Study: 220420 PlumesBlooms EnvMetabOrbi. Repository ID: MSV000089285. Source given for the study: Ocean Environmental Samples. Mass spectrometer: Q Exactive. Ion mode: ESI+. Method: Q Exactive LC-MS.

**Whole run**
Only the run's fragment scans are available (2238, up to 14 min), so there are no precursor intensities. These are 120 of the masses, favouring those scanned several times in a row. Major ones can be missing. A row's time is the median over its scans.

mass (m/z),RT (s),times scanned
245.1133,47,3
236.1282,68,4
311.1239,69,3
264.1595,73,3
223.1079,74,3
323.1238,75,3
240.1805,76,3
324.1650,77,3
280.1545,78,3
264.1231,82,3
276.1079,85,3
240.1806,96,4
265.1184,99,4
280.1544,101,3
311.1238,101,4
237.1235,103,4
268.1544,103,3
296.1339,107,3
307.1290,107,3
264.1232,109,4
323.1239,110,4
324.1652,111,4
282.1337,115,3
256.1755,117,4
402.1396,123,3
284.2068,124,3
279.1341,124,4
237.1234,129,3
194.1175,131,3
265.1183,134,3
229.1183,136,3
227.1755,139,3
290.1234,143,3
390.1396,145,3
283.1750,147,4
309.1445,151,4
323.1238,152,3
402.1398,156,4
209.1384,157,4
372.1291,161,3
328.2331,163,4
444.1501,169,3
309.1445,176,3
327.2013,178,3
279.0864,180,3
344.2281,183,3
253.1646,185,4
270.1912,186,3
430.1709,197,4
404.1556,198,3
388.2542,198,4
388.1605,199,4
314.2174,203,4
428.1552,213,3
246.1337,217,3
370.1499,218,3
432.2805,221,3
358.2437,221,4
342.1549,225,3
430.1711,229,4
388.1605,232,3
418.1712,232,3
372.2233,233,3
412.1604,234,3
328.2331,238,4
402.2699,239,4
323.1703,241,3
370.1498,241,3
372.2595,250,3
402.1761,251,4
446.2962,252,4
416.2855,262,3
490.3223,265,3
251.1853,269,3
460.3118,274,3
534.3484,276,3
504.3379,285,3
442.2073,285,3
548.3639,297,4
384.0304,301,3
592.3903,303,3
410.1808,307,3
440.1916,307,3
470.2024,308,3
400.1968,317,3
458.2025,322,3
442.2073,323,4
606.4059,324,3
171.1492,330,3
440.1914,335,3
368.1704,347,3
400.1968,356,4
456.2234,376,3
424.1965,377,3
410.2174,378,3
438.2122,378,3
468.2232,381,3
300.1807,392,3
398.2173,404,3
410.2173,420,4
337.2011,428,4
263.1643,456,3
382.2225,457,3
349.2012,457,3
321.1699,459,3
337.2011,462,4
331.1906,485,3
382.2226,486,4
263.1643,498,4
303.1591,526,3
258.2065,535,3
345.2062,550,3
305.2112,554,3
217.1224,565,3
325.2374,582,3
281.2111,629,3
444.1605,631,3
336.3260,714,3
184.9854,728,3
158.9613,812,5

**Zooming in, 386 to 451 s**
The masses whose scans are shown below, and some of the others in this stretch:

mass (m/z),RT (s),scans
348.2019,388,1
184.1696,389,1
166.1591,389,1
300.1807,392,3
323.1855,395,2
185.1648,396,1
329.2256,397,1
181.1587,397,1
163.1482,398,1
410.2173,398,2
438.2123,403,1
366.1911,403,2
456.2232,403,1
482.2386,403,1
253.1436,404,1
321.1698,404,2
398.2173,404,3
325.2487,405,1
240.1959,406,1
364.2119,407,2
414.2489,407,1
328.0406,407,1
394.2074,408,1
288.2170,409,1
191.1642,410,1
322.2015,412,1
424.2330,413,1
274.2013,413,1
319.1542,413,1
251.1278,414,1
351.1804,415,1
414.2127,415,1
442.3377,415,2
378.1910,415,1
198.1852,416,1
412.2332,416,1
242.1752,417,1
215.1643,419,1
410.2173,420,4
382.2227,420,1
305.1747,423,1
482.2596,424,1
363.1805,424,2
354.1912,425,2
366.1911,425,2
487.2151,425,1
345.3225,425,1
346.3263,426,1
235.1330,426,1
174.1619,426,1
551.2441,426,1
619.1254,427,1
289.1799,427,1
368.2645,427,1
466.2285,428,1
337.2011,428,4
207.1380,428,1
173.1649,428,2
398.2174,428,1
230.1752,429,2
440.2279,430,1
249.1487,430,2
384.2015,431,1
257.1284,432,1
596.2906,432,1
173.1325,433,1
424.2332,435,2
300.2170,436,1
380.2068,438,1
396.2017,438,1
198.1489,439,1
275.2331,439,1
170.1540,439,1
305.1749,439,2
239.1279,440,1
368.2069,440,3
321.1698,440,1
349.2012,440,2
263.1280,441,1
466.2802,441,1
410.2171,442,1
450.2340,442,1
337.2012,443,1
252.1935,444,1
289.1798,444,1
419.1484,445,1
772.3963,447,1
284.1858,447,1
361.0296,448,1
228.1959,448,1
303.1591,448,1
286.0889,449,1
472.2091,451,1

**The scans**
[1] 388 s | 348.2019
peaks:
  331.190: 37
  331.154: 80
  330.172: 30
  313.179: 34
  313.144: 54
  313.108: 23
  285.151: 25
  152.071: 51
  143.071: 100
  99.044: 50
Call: Tentative composition C16H30NO7+. Another ion of the same compound would help confirm this.

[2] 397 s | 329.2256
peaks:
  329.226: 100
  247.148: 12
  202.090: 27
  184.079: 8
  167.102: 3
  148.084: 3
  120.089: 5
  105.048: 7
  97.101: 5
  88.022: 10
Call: Low-mass fragments fit 97.101 C7H13+. Ranked ion formulas (unconfirmed): C17H33N2O2S+, score 0.54. The first would be C17H32N2O2S as [M+H]+. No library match.

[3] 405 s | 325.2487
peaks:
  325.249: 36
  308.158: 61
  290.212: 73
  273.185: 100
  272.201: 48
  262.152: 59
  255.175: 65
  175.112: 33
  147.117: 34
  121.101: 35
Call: Neutral losses: H2O + NH3 to 290.212. Tentative composition C18H33N2O3+. Another ion of the same compound would help confirm this.

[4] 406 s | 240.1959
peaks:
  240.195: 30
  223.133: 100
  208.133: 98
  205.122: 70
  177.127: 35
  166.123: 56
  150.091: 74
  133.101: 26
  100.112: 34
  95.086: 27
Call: Tentative composition C14H26NO2+.

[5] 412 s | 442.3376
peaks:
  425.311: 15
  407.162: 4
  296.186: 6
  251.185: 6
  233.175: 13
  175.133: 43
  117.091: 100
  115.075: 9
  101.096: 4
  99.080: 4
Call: Neutral losses: NH3 to 425.311. Likely PPG (7), CC(O)COC(C)COC(C)COC(C)COC(C)COC(C)COC(C)CO (C21H44O8, [M+NH4]+). Likely class: Organooxygen compounds.
Structure candidates for C21H44O8 [M+NH4]+, most likely first:
  PPG (7), CC(O)COC(C)COC(C)COC(C)COC(C)COC(C)COC(C)CO (0.73)
  CC(O)COCC(C)OCC(C)OCC(C)OCC(C)OCC(C)OCC(C)O (0.04)
  not listed (0.23)

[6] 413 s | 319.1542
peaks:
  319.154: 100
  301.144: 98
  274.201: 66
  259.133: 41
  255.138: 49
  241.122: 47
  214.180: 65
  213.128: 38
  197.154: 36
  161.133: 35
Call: Neutral losses: H2O to 301.144, C2H4O2 to 259.133, CH2O2 + H2O to 255.138. Ion C18H23O5+, likely [M+H]+ of C18H22O5; structure open.
Structure candidates for C18H22O5 [M+H]+, most likely first:
  Laurycolactone A, CC1=CC(=O)C2(C)C1CC(=O)C1(C)C3C(=O)OC(C3C)C(O)C21 (0.39)
  3-hydroxy-5,17-dioxo-4,5-secoestra-2,10-diene-3-oic acid, CC12CCC3C(=CC=C(O)C(=O)O)C(=O)CCC3C1CCC2=O (0.12)
  CC1=C(C)C2OC1C1(CC(=O)O)C3(C)CC4OC(=O)C21C4(C)C3 (0.07)
  13-deoxytetrodecamycin, C=C1OC(=O)C2=C1OC1C(O)C3CCCCC3C(C)(C2=O)C1C (0.05)
  CC12CCC3C(CCC45OC4C(=O)C4OC4C35O)C1CCC2=O (0.05)
  not listed (0.32)

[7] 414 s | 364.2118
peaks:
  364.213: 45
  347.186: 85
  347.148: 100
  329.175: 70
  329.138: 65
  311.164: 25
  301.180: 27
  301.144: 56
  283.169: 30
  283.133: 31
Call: Neutral losses: NH3 to 347.186, H2O + NH3 to 329.175. Ion C20H30NO5+, likely [M+NH4]+ of C20H26O5; structure open.

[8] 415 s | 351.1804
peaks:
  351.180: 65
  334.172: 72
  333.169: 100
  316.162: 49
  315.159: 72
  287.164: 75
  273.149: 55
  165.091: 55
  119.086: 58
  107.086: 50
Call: Neutral losses: H2O to 333.169, 2 H2O to 315.159, CH2O2 + H2O to 287.164. Ion C19H27O6+, likely [M+H]+ of C19H26O6; structure open.

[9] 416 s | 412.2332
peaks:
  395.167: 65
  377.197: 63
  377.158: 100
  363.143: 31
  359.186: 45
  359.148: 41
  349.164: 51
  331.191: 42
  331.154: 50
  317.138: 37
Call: Neutral losses: H2O + NH3 to 377.197. Ion C21H34NO7+, likely [M+NH4]+ of C21H30O7; structure open.

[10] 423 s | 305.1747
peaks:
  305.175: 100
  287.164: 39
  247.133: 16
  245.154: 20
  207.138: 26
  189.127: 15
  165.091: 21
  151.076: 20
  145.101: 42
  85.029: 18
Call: Neutral losses: H2O to 287.164, C2H4O2 to 245.154. The ion is C18H25O4+. This scan alone may not settle the call.

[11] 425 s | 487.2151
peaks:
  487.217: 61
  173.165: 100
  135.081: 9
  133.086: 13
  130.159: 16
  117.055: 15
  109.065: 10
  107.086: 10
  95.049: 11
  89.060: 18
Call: The ion is C21H36NaO11+. Another ion of the same compound would help confirm this.

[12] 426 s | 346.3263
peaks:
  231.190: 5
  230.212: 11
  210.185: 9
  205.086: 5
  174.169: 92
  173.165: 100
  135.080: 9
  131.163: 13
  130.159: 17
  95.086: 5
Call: The ion is C18H41N4O2+. What was isolated is the M+1 isotope of that ion.

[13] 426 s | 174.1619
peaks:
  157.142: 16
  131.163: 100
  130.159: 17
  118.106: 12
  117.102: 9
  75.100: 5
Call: Low-mass fragments fit 130.159 C8H20N+, 117.102 C5H13N2O+. Formula: undetermined. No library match.

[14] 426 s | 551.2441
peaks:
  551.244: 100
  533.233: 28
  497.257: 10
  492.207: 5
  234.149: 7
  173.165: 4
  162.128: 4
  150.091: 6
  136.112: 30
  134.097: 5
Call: Neutral losses: H2O to 533.233. Low-mass fragments fit 173.165 C9H21N2O+, 162.128 C11H16N+, 150.091 C9H12NO+, 136.112 C9H14N+, 134.097 C9H12N+. Ranked ion formulas (unconfirmed): C29H41Cl2N2O4+, score 0.31. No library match.

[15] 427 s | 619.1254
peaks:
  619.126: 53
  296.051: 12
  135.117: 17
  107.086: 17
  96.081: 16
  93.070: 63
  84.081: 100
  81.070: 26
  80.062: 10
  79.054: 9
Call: Low-mass fragments fit 135.117 C10H15+, 107.086 C8H11+, 93.070 C7H9+, 84.081 C5H10N+, 81.070 C6H9+. Formula: undetermined. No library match.

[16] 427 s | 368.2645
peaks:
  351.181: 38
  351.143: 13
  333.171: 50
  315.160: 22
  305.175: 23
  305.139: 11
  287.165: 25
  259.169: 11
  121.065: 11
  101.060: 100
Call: Ion C17H38NO7+, likely [M+NH4]+ of C17H34O7; structure open. Much of the strong signal is not assigned to this ion.

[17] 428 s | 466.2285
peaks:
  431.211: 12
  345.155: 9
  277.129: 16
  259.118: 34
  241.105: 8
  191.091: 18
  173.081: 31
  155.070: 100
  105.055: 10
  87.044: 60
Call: Likely CC(O)CC(=O)OC(C)CC(=O)OC(C)CC(=O)OC(C)CC(=O)OC(C)CC(=O)O (C20H32O11, [M+NH4]+). Likely class: Carboxylic acids and derivatives.
Structure candidates for C20H32O11 [M+NH4]+, most likely first:
  CC(O)CC(=O)OC(C)CC(=O)OC(C)CC(=O)OC(C)CC(=O)OC(C)CC(=O)O (0.71)
  not listed (0.29)

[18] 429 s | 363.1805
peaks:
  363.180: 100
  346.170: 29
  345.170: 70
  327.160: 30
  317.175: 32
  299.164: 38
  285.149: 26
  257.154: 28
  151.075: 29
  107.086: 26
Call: The ion is C20H27O6+.

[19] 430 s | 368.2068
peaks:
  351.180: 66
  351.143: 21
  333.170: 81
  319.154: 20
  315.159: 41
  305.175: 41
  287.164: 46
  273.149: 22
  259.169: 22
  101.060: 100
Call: Ion C19H30NO6+, likely [M+NH4]+ of C19H26O6; structure open.

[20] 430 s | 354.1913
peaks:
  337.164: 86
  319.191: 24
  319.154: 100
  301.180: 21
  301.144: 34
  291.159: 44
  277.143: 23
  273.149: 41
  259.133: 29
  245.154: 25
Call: Ion C18H28NO6+, likely [M+NH4]+ of C18H24O6; structure open.

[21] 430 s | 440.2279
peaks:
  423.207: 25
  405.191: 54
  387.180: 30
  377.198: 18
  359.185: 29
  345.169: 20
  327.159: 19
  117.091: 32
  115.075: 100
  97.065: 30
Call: Ion C22H34NO8+, likely [M+NH4]+ of C22H30O8; structure open.

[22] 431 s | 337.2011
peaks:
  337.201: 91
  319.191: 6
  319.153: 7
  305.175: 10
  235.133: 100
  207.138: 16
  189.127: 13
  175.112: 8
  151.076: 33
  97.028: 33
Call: The ion is C19H29O5+.

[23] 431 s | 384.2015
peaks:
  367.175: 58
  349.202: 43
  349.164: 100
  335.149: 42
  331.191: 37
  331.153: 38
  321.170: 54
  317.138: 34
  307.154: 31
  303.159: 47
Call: Ion C19H30NO7+, likely [M+NH4]+ of C19H26O7; structure open.

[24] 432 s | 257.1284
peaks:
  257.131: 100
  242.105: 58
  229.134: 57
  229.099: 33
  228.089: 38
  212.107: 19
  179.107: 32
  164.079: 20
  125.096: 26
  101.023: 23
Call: Neutral losses: CO to 229.134, CH3NO to 212.107. Low-mass fragments fit 125.096 C8H13O+. Ranked ion formulas (unconfirmed): C15H17N2O2+, score 0.65. The first would be C15H16N2O2 as [M+H]+. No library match.

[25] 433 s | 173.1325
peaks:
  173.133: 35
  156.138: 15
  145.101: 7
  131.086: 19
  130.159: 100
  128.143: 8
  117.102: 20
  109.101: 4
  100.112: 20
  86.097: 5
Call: Neutral losses: C3H6 to 131.086. The ion is C13H17+. This scan alone may not settle the call. Much of the strong signal is not assigned to this ion.

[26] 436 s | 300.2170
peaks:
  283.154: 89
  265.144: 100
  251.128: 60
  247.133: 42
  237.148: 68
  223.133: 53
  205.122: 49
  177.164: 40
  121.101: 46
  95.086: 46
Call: Ion C16H30NO4+, likely [M+NH4]+ of C16H26O4; structure open.

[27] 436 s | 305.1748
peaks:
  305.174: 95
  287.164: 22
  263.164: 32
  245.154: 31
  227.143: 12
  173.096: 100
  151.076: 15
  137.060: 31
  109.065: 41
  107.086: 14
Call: The ion is C18H25O4+.

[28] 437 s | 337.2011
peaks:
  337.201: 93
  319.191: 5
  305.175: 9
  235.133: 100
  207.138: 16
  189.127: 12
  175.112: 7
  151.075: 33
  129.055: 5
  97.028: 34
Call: The ion is C19H29O5+.

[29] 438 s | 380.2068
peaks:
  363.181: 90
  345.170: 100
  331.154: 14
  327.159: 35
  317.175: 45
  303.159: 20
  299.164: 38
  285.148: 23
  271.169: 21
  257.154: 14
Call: Ion C20H30NO6+, likely [M+NH4]+ of C20H26O6; structure open.

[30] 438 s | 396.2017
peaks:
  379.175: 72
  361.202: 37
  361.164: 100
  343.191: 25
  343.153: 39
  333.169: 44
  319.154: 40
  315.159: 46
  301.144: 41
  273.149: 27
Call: Ion C20H30NO7+, likely [M+NH4]+ of C20H26O7; structure open.

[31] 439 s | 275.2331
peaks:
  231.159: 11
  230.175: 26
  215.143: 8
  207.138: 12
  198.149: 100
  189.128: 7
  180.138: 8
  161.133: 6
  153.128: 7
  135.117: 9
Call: Neutral losses: C2H7N to 230.175. Tentative composition C14H31N2O3+. Another ion of the same compound would help confirm this.

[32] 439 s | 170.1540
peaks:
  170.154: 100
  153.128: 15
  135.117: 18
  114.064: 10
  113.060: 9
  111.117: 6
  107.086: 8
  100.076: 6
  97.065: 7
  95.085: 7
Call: Neutral losses: NH3 to 153.128, H2O + NH3 to 135.117. Ion C10H20NO+, likely [M+H]+ of C10H19NO; structure open.

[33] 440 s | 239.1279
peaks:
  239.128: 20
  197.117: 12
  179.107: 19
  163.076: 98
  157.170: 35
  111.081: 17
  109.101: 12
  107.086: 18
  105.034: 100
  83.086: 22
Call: Ion C13H19O4+, likely [M+H]+ of C13H18O4; structure open. Likely class: Benzene and substituted derivatives.

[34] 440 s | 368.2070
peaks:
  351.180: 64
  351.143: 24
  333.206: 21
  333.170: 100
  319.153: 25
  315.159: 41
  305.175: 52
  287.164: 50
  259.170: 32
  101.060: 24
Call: Ion C19H30NO6+, likely [M+NH4]+ of C19H26O6; structure open.

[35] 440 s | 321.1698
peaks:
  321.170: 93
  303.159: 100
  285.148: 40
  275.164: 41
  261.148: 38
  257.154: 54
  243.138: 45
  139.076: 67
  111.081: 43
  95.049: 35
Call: The ion is C18H25O5+.

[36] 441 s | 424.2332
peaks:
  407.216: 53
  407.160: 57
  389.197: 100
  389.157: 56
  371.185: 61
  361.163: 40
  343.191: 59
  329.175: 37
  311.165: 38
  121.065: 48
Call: Ion C22H34NO7+, likely [M+NH4]+ of C22H30O7; structure open.

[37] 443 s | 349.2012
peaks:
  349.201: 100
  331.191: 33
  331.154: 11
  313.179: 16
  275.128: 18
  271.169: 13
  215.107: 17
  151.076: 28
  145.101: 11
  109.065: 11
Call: The ion is C20H29O5+.

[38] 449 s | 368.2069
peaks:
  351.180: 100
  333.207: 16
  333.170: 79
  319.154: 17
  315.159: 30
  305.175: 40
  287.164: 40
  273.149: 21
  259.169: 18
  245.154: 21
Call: Ion C19H30NO6+, likely [M+NH4]+ of C19H26O6; structure open.

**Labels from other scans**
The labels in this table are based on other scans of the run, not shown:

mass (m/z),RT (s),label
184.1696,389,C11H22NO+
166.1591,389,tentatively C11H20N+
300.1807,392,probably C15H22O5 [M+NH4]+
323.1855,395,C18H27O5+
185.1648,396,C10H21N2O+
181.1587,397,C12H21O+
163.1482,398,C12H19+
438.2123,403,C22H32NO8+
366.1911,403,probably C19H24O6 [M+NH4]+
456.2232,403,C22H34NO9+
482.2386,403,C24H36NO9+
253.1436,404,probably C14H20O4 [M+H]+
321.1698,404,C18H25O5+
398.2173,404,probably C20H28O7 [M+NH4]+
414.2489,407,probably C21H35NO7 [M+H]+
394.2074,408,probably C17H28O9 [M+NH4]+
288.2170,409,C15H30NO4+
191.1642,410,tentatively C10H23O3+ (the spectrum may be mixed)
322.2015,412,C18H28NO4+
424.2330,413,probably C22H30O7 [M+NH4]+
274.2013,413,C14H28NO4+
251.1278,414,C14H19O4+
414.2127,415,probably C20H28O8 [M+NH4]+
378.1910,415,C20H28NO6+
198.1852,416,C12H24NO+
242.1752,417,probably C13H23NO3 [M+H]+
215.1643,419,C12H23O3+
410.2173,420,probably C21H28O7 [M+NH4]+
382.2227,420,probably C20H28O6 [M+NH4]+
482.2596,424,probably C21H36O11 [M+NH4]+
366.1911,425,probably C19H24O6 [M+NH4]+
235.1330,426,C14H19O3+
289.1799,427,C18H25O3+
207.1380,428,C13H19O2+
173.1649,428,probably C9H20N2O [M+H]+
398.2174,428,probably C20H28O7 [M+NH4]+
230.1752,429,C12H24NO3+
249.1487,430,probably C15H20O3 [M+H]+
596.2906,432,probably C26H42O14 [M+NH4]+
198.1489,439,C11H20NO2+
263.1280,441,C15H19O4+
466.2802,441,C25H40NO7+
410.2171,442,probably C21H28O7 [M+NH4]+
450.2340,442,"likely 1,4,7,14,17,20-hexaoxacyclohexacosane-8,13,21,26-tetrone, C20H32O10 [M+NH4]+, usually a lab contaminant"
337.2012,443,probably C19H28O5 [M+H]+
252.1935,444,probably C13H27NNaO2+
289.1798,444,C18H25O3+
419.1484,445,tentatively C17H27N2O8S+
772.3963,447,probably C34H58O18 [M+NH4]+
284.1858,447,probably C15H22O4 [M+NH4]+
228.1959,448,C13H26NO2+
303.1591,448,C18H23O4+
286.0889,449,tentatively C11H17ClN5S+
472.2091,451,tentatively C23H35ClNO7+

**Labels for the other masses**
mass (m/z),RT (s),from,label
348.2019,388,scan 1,tentatively C16H30NO7+
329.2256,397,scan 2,no label
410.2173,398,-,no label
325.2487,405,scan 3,tentatively C18H33N2O3+
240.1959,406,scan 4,tentatively C14H26NO2+
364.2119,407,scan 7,probably C20H26O5 [M+NH4]+
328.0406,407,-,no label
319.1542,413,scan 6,probably C18H22O5 [M+H]+
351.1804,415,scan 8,probably C19H26O6 [M+H]+
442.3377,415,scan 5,"likely PPG (7), C21H44O8 [M+NH4]+, usually a lab contaminant"
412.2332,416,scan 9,probably C21H30O7 [M+NH4]+
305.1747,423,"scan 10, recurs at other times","probably C18H25O4+ (perhaps background, or a peak's tail)"
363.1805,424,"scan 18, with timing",probably [M+H-H2O]+ of the molecule that gives 398.2174 (C20H28O7)
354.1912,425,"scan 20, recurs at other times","probably C18H24O6 [M+NH4]+ (perhaps background, or a peak's tail)"
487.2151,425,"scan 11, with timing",probably [M+Na]+ of the molecule that gives 482.2596 (C21H36O11)
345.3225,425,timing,probably [2M+H]+ of the molecule that gives 173.1649 (C9H20N2O)
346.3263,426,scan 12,perhaps an isotope peak of C18H41N4O2+
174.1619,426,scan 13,no label
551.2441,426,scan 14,no label
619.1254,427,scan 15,no label
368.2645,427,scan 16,probably C17H34O7 [M+NH4]+ (the spectrum may be mixed)
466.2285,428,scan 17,"likely CC(O)CC(=O)OC(C)CC(=O)OC(C)CC(=O)OC(C)CC(=O)OC(C)CC(=O)O, C20H32O11 [M+NH4]+"
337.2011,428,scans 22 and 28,C19H29O5+
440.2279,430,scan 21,probably C22H30O8 [M+NH4]+
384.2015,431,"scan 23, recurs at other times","probably C19H26O7 [M+NH4]+ (perhaps background, or a peak's tail)"
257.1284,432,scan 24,no label
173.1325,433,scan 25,probably C13H17+ (the spectrum may be mixed)
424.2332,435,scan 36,probably C22H30O7 [M+NH4]+
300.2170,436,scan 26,probably C16H26O4 [M+NH4]+
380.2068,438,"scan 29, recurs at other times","probably C20H26O6 [M+NH4]+ (perhaps background, or a peak's tail)"
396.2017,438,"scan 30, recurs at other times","probably C20H26O7 [M+NH4]+ (perhaps background, or a peak's tail)"
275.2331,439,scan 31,tentatively C14H31N2O3+
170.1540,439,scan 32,probably C10H19NO [M+H]+
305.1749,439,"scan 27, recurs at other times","C18H25O4+ (perhaps background, or a peak's tail)"
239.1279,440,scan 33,probably C13H18O4 [M+H]+
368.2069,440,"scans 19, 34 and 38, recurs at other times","probably C19H26O6 [M+NH4]+ (perhaps background, or a peak's tail)"
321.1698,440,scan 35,C18H25O5+
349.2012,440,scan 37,C20H29O5+
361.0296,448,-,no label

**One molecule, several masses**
- At 424 s, 2 masses probably come from one molecule, C21H36O11: 482.2596 [M+NH4]+ and 487.2151 [M+Na]+.
- At 428 s, 2 masses probably come from one molecule, C9H20N2O: 173.1649 [M+H]+ and 345.3225 [2M+H]+.
- At 428 s, 2 masses probably come from one molecule, C20H28O7: 398.2174 [M+NH4]+ and 363.1805 [M+H-H2O]+.